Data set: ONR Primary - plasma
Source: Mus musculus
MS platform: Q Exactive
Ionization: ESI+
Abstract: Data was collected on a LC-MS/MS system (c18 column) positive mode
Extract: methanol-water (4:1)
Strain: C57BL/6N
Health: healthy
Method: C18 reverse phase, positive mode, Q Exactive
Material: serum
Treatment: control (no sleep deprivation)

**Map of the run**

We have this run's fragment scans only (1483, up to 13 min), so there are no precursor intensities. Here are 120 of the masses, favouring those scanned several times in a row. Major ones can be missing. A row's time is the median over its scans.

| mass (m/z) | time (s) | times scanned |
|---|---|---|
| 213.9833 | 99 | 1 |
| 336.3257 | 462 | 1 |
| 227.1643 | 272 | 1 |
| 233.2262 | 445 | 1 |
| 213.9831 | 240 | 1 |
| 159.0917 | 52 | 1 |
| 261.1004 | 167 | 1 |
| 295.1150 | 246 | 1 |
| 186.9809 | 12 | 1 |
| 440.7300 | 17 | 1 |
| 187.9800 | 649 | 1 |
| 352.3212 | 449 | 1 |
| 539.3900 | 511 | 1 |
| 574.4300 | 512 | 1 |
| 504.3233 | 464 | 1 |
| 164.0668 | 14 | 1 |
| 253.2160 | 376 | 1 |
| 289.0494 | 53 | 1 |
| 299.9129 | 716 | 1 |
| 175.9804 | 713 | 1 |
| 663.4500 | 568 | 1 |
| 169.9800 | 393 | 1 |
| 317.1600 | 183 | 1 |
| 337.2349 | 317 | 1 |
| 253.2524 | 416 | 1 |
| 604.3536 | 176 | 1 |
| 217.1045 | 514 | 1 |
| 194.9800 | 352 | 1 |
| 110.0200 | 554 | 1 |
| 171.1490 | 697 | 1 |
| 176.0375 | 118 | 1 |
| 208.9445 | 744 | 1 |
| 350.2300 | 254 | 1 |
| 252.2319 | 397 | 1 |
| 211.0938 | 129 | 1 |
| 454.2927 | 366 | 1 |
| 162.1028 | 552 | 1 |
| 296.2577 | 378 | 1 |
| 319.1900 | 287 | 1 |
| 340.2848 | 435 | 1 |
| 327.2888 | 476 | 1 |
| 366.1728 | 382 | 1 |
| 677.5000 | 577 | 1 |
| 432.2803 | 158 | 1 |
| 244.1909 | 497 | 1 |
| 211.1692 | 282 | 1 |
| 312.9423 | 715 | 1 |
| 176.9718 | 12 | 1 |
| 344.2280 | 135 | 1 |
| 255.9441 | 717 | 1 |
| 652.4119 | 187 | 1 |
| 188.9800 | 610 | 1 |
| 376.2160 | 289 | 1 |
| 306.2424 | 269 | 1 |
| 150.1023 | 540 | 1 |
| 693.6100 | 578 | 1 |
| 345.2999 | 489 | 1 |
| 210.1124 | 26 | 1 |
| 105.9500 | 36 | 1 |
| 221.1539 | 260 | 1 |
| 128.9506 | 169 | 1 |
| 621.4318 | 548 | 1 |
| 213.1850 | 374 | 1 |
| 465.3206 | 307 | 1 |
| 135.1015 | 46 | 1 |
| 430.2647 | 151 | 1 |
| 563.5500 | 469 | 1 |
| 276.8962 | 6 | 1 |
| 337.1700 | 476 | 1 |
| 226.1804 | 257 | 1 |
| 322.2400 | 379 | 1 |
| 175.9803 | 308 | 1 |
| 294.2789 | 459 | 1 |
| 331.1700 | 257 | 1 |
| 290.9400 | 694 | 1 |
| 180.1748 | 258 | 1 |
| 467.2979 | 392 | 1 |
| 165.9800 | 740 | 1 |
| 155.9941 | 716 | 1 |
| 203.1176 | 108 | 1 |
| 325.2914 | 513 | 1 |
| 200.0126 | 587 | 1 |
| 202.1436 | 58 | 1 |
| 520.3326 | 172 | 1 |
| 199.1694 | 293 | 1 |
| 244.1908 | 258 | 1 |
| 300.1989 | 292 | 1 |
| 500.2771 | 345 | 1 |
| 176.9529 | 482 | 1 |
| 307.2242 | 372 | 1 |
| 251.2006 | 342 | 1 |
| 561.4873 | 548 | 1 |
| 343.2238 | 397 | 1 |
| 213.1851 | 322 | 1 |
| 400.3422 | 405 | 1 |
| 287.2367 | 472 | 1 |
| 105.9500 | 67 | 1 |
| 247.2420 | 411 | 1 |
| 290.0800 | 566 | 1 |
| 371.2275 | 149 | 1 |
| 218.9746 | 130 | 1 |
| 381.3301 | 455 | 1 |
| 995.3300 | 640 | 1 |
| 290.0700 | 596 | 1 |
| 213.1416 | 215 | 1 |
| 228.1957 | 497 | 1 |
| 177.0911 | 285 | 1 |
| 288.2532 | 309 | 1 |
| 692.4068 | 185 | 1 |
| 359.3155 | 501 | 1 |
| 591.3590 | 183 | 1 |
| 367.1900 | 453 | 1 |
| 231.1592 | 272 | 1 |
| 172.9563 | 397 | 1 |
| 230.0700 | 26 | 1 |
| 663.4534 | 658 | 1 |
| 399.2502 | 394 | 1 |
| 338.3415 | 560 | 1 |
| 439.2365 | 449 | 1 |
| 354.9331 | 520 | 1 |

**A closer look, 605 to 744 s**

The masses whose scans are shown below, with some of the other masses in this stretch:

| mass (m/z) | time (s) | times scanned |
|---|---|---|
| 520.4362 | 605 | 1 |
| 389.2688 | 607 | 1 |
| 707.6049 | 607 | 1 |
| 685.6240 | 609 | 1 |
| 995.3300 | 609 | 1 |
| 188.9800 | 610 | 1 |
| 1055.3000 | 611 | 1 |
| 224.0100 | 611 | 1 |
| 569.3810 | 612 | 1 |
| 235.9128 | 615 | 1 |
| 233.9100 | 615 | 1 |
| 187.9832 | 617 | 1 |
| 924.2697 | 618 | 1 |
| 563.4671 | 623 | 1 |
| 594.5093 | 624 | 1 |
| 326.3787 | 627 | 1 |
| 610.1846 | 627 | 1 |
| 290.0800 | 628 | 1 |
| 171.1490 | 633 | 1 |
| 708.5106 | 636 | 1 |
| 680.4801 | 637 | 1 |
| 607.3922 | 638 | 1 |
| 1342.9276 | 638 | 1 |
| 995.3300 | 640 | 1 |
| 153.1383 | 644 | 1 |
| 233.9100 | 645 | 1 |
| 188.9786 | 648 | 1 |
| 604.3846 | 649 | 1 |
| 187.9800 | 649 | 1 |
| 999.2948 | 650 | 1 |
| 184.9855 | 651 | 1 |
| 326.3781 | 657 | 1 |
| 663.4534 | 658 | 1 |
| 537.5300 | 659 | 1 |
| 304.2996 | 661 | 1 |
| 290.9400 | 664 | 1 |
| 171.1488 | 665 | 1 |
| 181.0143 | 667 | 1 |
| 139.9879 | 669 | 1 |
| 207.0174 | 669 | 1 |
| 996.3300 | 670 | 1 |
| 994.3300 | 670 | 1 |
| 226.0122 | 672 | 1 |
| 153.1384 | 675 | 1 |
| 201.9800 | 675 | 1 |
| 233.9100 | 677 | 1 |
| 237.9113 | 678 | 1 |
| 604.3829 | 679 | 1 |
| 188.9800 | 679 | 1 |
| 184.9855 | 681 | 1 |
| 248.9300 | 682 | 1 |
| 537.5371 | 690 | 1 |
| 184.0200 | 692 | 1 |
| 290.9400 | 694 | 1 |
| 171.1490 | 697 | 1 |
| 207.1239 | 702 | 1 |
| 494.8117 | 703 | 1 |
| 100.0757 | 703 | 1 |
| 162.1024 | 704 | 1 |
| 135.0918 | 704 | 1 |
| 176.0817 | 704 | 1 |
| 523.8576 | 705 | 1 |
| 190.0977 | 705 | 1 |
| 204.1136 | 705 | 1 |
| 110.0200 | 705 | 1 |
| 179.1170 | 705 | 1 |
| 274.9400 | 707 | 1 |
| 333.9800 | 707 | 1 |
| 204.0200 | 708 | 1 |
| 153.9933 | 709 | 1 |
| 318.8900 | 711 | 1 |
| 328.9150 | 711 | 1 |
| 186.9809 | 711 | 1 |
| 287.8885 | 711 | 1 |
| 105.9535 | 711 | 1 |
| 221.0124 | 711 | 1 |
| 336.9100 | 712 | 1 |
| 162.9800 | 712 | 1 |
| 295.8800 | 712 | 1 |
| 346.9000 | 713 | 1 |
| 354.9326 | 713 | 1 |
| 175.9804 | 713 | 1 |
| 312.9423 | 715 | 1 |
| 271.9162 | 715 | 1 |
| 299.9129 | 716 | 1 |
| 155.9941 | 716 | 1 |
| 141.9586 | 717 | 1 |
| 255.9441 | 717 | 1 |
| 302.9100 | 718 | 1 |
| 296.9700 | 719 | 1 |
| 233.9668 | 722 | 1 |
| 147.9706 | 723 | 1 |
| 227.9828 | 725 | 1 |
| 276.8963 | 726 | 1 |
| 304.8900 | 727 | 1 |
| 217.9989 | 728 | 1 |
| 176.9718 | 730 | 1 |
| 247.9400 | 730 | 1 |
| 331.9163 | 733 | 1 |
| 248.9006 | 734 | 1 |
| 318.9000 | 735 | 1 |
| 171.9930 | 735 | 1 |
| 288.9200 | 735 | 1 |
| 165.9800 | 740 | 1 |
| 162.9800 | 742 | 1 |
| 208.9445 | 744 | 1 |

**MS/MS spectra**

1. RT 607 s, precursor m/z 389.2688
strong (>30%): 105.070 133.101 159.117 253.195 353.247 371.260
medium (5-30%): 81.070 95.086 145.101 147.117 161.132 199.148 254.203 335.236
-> Level 3: related to the [M+H-H2O]+ ion of cholic acid, CC(CCC(=O)O)C1CCC2C3C(O)CC4CC(O)CCC4(C)C3CC(O)C12C, with -H2 (-2.0157 Da). Ion formula C24H37O4+. Treat the relationship as a lead only.
Annotated peaks: 81.070: C6H9+; 95.086: C7H11+; 105.070: C8H9+; 133.101: C10H13+; 145.101: C11H13+; 147.117: C11H15+; 159.117: C12H15+; 161.132: C12H17+; 199.148: C15H19+; 335.236: C24H31O+; 353.247: C24H33O2+; 371.260: C24H35O3+

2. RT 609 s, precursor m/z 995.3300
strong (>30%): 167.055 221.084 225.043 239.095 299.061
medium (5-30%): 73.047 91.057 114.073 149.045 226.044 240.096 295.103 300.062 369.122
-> Reads as siloxane background ion.

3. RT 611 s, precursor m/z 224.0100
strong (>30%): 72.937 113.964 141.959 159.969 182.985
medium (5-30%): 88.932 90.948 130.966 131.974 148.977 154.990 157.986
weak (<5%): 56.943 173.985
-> Reads as inorganic or metal-containing ion.

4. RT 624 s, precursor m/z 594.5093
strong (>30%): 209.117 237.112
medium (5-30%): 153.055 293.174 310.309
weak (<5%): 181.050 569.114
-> Precursor ion composition C36H68NO5+; no structure assigned.
Annotated peaks: 153.055: C8H9O3+; 181.050: C9H9O4+; 209.117: C12H17O3+; 237.112: C13H17O4+; 293.174: C17H25O4+; 310.309: C20H40NO+

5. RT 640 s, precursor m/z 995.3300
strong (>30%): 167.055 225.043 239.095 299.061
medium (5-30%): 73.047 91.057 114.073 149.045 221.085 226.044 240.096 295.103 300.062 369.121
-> Reads as siloxane background ion.

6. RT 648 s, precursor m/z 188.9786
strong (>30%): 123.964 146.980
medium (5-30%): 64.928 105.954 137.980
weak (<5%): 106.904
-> Reads as inorganic or metal-containing ion.

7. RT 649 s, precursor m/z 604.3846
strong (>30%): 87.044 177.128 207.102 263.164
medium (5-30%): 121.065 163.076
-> Likely Cc1cc(CCC(=O)OCCOCCOCCOC(=O)CCc2cc(C)c(O)c(C(C)(C)C)c2)cc(C(C)(C)C)c1O (C34H50O8, [M+NH4]+). Likely class: Benzene and substituted derivatives.
Structure candidates for C34H50O8 [M+NH4]+, most likely first: Cc1cc(CCC(=O)OCCOCCOCCOC(=O)CCc2cc(C)c(O)c(C(C)(C)C)c2)cc(C(C)(C)C)c1O (85%); none of these (15%)
Annotated peaks: 87.044: C4H7O2+; 121.065: C8H9O+; 163.076: C10H11O2+; 177.128: C12H17O+; 207.102: C12H15O3+; 263.164: C16H23O3+

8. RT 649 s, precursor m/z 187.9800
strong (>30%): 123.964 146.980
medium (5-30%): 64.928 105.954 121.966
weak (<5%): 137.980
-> Reads as inorganic or metal-containing ion.

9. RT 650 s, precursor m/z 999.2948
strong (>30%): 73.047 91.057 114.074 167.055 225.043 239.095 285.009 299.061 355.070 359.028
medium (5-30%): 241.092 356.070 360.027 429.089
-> Reads as siloxane background ion.

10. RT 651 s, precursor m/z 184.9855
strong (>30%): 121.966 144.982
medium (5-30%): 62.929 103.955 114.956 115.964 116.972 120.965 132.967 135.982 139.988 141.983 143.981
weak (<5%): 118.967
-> Reads as inorganic or metal-containing ion.

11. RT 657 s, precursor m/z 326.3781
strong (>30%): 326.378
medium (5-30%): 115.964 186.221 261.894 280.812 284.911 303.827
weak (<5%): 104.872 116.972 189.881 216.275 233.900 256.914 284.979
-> Ion formula probably C22H48N+. This scan alone may not settle the call.

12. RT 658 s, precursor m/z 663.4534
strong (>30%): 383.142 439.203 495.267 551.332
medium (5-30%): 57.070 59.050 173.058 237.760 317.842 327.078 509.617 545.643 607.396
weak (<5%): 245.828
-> By mass alone: 59.050 C3H7O+, 57.070 C4H9+.

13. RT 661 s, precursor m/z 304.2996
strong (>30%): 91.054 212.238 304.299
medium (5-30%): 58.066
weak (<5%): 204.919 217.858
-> Ion formula C21H38N+; adduct and structure open. Likely class: Benzene and substituted derivatives.
Annotated peaks: 58.066: C3H8N+; 91.054: C7H7+; 212.238: C14H30N+; 304.299: precursor

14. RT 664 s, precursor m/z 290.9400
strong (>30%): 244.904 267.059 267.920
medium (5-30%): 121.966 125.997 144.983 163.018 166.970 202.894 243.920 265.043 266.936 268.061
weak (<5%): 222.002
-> Reads as inorganic or metal-containing ion.

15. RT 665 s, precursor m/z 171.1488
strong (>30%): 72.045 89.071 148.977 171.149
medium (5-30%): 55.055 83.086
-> Likely formula C9H18N2O ([M+H]+, ion C9H19N2O+).
Structure candidates for C9H18N2O [M+H]+, most likely first: 3-Cyclohexyl-1,1-dimethylurea, CN(C)C(=O)NC1CCCCC1 (27%); none of these (73%)
Annotated peaks: 55.055: C4H7+; 72.045: C3H6NO+; 83.086: C6H11+; 89.071: C3H9N2O+; 171.149: precursor

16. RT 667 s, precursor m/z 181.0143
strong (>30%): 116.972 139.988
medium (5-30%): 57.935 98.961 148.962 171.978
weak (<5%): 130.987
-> Reads as inorganic or metal-containing ion.

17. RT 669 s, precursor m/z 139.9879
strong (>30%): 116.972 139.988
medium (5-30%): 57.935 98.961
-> Reads as inorganic or metal-containing ion.

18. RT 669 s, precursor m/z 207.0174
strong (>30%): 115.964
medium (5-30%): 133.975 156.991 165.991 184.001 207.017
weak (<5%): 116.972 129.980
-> Reads as inorganic or metal-containing ion.

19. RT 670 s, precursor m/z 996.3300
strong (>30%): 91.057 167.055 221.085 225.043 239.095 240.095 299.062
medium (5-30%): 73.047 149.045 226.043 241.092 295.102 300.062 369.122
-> Reads as siloxane background ion.

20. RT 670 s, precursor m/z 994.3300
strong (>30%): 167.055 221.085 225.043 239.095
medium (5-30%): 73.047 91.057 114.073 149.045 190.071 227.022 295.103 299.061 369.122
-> Reads as siloxane background ion.

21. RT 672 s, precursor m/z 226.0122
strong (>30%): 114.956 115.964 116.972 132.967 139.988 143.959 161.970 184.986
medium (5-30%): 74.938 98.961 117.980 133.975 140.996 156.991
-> Reads as inorganic or metal-containing ion.

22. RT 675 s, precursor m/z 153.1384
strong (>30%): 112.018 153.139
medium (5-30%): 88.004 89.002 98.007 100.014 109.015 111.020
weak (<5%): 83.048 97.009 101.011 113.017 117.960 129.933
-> Ion formula probably C9H17N2+. This ion alone may not settle the call.

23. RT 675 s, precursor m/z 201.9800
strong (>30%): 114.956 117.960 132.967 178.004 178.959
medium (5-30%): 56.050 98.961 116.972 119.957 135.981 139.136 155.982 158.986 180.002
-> Reads as inorganic or metal-containing ion.

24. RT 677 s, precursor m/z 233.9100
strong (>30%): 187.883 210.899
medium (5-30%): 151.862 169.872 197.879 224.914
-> Reads as inorganic or metal-containing ion.

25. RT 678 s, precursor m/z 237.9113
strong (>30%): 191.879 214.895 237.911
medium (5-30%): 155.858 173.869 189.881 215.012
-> Reads as inorganic or metal-containing ion.

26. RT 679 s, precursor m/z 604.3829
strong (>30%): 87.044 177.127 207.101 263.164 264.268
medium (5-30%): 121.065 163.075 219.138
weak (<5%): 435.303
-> Ion formula C34H54NO8+; adduct and structure open. Likely class: Benzene and substituted derivatives.
Annotated peaks: 87.044: C4H7O2+; 121.065: C8H9O+; 163.075: C10H11O2+; 177.127: C12H17O+; 207.101: C12H15O3+; 219.138: C14H19O2+; 263.164: C16H23O3+; 264.268: C18H34N+

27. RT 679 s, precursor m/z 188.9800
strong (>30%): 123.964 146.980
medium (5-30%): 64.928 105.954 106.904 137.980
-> Reads as inorganic or metal-containing ion.

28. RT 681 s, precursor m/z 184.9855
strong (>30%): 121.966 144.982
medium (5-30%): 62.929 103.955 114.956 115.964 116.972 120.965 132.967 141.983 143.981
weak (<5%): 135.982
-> Reads as inorganic or metal-containing ion.

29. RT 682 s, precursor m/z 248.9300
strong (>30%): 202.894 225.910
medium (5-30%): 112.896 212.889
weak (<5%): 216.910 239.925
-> Reads as inorganic or metal-containing ion.

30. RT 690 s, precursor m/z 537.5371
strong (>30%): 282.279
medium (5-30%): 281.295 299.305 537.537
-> Likely N-[2-(hexadecanoylamino)ethyl]hexadecanamide, CCCCCCCCCCCCCCCC(=O)NCCNC(=O)CCCCCCCCCCCCCCC or a close isomer (C34H68N2O2, [M+H]+). Likely class: Fatty Acyls.
Annotated peaks: 281.295: C18H37N2+; 282.279: C18H36NO+; 299.305: C18H39N2O+; 537.537: precursor

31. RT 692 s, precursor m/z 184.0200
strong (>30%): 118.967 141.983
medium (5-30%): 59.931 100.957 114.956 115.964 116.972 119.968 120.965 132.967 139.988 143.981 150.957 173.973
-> Reads as inorganic or metal-containing ion.

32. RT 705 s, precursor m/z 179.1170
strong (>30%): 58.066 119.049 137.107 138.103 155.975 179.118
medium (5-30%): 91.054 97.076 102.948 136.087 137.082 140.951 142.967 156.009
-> Neutral losses: C2H2O to 137.107. By mass alone: 138.103 C7H12N3+, 137.107 C8H13N2+, 137.082 C6H9N4+, 136.087 C7H10N3+, 97.076 C5H9N2+, 91.054 C7H7+, 58.066 C3H8N+. Often a marker: 91.054 (benzyl or tropylium); isomers are possible.

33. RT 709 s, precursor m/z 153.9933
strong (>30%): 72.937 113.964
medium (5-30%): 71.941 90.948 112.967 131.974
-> Reads as inorganic or metal-containing ion.

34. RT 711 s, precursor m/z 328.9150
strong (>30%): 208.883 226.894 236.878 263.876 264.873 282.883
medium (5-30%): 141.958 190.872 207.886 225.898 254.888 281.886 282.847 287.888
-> Reads as inorganic or metal-containing ion.

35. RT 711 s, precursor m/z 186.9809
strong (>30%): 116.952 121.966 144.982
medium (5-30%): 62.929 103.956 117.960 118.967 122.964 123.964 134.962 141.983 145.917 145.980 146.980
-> Reads as inorganic or metal-containing ion.

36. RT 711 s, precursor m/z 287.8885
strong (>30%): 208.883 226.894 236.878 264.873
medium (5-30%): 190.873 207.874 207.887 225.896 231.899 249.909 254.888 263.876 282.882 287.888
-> Reads as inorganic or metal-containing ion.

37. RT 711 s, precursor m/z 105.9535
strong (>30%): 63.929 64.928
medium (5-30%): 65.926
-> Reads as inorganic or metal-containing ion. This scan alone may not settle the call.

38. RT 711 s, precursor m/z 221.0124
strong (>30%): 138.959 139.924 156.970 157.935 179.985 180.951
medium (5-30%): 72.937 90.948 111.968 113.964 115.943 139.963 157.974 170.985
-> Reads as inorganic or metal-containing ion.

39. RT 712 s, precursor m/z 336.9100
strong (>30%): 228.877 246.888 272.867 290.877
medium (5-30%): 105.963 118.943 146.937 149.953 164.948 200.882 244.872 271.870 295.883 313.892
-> Reads as inorganic or metal-containing ion.

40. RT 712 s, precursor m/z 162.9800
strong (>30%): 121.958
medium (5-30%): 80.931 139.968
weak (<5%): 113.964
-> Reads as inorganic or metal-containing ion. This scan alone may not settle the call.

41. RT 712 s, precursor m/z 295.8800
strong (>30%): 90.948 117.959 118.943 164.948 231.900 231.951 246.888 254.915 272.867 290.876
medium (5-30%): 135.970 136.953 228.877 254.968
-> Reads as inorganic or metal-containing ion.

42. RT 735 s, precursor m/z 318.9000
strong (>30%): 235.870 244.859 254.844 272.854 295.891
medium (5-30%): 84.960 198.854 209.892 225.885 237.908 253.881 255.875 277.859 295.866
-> Reads as inorganic or metal-containing ion.

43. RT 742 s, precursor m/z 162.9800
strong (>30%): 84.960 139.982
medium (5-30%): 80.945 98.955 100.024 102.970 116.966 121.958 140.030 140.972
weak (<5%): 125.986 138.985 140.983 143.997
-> Reads as inorganic or metal-containing ion.

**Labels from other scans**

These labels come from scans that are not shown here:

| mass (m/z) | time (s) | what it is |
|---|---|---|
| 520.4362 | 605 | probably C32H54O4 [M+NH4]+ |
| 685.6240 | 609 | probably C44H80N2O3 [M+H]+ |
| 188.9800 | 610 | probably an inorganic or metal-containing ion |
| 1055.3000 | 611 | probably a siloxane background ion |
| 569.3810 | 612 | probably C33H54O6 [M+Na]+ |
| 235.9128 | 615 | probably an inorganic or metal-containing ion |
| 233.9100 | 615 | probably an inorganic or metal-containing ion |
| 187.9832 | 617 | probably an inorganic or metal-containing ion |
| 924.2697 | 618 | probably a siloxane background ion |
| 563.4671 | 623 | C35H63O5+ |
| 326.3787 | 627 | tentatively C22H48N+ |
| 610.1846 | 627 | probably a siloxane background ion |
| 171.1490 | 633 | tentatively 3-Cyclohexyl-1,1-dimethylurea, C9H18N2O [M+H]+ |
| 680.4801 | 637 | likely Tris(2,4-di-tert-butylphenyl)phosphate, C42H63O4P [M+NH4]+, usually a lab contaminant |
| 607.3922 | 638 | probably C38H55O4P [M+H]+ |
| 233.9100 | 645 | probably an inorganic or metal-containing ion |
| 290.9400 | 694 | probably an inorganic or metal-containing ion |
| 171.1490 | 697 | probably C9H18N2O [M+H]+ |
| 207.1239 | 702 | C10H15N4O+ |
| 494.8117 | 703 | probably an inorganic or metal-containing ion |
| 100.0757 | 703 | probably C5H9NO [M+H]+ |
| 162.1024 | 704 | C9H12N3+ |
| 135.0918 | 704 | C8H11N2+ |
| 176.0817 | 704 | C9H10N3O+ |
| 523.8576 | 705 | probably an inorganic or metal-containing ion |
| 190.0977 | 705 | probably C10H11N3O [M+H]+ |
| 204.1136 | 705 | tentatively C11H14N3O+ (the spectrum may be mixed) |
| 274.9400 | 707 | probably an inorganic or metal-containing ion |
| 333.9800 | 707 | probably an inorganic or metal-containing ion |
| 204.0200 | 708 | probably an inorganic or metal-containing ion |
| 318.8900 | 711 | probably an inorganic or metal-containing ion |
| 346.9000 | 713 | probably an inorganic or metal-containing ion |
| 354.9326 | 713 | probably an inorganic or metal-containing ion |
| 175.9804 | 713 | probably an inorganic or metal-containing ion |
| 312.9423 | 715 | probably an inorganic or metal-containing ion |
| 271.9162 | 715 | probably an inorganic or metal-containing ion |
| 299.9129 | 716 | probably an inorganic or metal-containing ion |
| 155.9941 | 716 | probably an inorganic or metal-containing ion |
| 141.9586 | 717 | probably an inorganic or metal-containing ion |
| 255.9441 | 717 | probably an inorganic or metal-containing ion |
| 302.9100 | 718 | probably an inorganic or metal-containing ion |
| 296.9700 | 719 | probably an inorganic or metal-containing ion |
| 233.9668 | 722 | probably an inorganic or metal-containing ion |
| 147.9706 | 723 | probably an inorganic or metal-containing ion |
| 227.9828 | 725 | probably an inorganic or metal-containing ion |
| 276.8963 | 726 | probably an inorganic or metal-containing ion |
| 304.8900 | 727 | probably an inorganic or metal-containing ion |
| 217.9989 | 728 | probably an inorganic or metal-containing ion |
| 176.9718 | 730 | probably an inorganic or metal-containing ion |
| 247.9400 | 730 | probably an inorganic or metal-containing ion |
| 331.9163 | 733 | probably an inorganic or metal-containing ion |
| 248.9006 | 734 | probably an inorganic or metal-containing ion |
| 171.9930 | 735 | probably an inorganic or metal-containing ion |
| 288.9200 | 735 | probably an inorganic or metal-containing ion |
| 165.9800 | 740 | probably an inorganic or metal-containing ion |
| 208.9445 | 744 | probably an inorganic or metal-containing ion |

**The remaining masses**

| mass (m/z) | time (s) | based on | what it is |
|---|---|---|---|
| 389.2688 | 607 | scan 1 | C24H37O4+ |
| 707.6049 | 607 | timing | probably [M+Na]+ of the molecule that gives 685.6240 (C44H80N2O3) |
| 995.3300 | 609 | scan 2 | probably a siloxane background ion |
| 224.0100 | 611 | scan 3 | probably an inorganic or metal-containing ion |
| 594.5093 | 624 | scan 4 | C36H68NO5+ |
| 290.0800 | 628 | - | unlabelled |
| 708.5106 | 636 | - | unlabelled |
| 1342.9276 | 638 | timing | probably [2M+NH4]+ of the molecule that gives 680.4801 (likely Tris(2,4-di-tert-butylphenyl)phosphate), usually a lab contaminant |
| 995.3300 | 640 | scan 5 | probably a siloxane background ion |
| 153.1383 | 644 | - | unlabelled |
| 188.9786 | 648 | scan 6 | probably an inorganic or metal-containing ion |
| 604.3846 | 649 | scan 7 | likely Cc1cc(CCC(=O)OCCOCCOCCOC(=O)CCc2cc(C)c(O)c(C(C)(C)C)c2)cc(C(C)(C)C)c1O, C34H50O8 [M+NH4]+, usually a lab contaminant |
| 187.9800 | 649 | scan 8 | probably an inorganic or metal-containing ion |
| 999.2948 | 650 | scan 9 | probably a siloxane background ion |
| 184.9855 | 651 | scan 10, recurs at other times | probably an inorganic or metal-containing ion (perhaps background, or a peak's tail) |
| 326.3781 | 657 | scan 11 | tentatively C22H48N+ |
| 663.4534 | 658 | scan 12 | unlabelled |
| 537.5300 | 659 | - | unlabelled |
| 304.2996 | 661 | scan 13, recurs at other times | C21H38N+ (perhaps background, or a peak's tail) |
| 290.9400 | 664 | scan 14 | probably an inorganic or metal-containing ion |
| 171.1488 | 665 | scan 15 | probably C9H18N2O [M+H]+ |
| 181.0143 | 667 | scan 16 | probably an inorganic or metal-containing ion |
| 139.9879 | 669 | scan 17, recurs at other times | probably an inorganic or metal-containing ion (perhaps background, or a peak's tail) |
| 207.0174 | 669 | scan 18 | probably an inorganic or metal-containing ion |
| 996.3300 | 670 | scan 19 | probably a siloxane background ion |
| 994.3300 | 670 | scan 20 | probably a siloxane background ion |
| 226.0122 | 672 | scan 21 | probably an inorganic or metal-containing ion |
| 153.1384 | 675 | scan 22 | tentatively C9H17N2+ |
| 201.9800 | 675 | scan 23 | probably an inorganic or metal-containing ion |
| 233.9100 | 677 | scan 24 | probably an inorganic or metal-containing ion |
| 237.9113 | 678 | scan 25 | probably an inorganic or metal-containing ion |
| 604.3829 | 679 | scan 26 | C34H54NO8+ |
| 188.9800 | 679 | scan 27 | probably an inorganic or metal-containing ion |
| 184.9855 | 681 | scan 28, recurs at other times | probably an inorganic or metal-containing ion (perhaps background, or a peak's tail) |
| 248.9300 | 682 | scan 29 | probably an inorganic or metal-containing ion |
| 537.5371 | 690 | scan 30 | likely N-[2-(hexadecanoylamino)ethyl]hexadecanamide or an isomer, C34H68N2O2 [M+H]+, usually a lab contaminant |
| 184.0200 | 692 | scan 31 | probably an inorganic or metal-containing ion |
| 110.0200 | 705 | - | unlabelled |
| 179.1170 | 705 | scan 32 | unlabelled |
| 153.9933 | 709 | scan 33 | probably an inorganic or metal-containing ion |
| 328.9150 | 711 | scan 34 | probably an inorganic or metal-containing ion |
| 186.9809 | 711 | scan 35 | probably an inorganic or metal-containing ion |
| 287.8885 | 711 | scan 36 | probably an inorganic or metal-containing ion |
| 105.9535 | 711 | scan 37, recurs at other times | probably an inorganic or metal-containing ion (perhaps background, or a peak's tail) |
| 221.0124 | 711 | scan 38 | probably an inorganic or metal-containing ion |
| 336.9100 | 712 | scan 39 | probably an inorganic or metal-containing ion |
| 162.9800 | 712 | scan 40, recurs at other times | probably an inorganic or metal-containing ion (perhaps background, or a peak's tail) |
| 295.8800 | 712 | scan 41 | probably an inorganic or metal-containing ion |
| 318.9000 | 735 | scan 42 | probably an inorganic or metal-containing ion |
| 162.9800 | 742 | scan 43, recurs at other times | probably an inorganic or metal-containing ion (perhaps background, or a peak's tail) |

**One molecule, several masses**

- At 609 s, 2 masses probably come from one molecule, C44H80N2O3: 685.6240 [M+H]+ and 707.6049 [M+Na]+.
- At 637 s, 2 masses probably come from one molecule, likely Tris(2,4-di-tert-butylphenyl)phosphate (C42H63O4P), usually a lab contaminant: 680.4801 [M+NH4]+ and 1342.9276 [2M+NH4]+.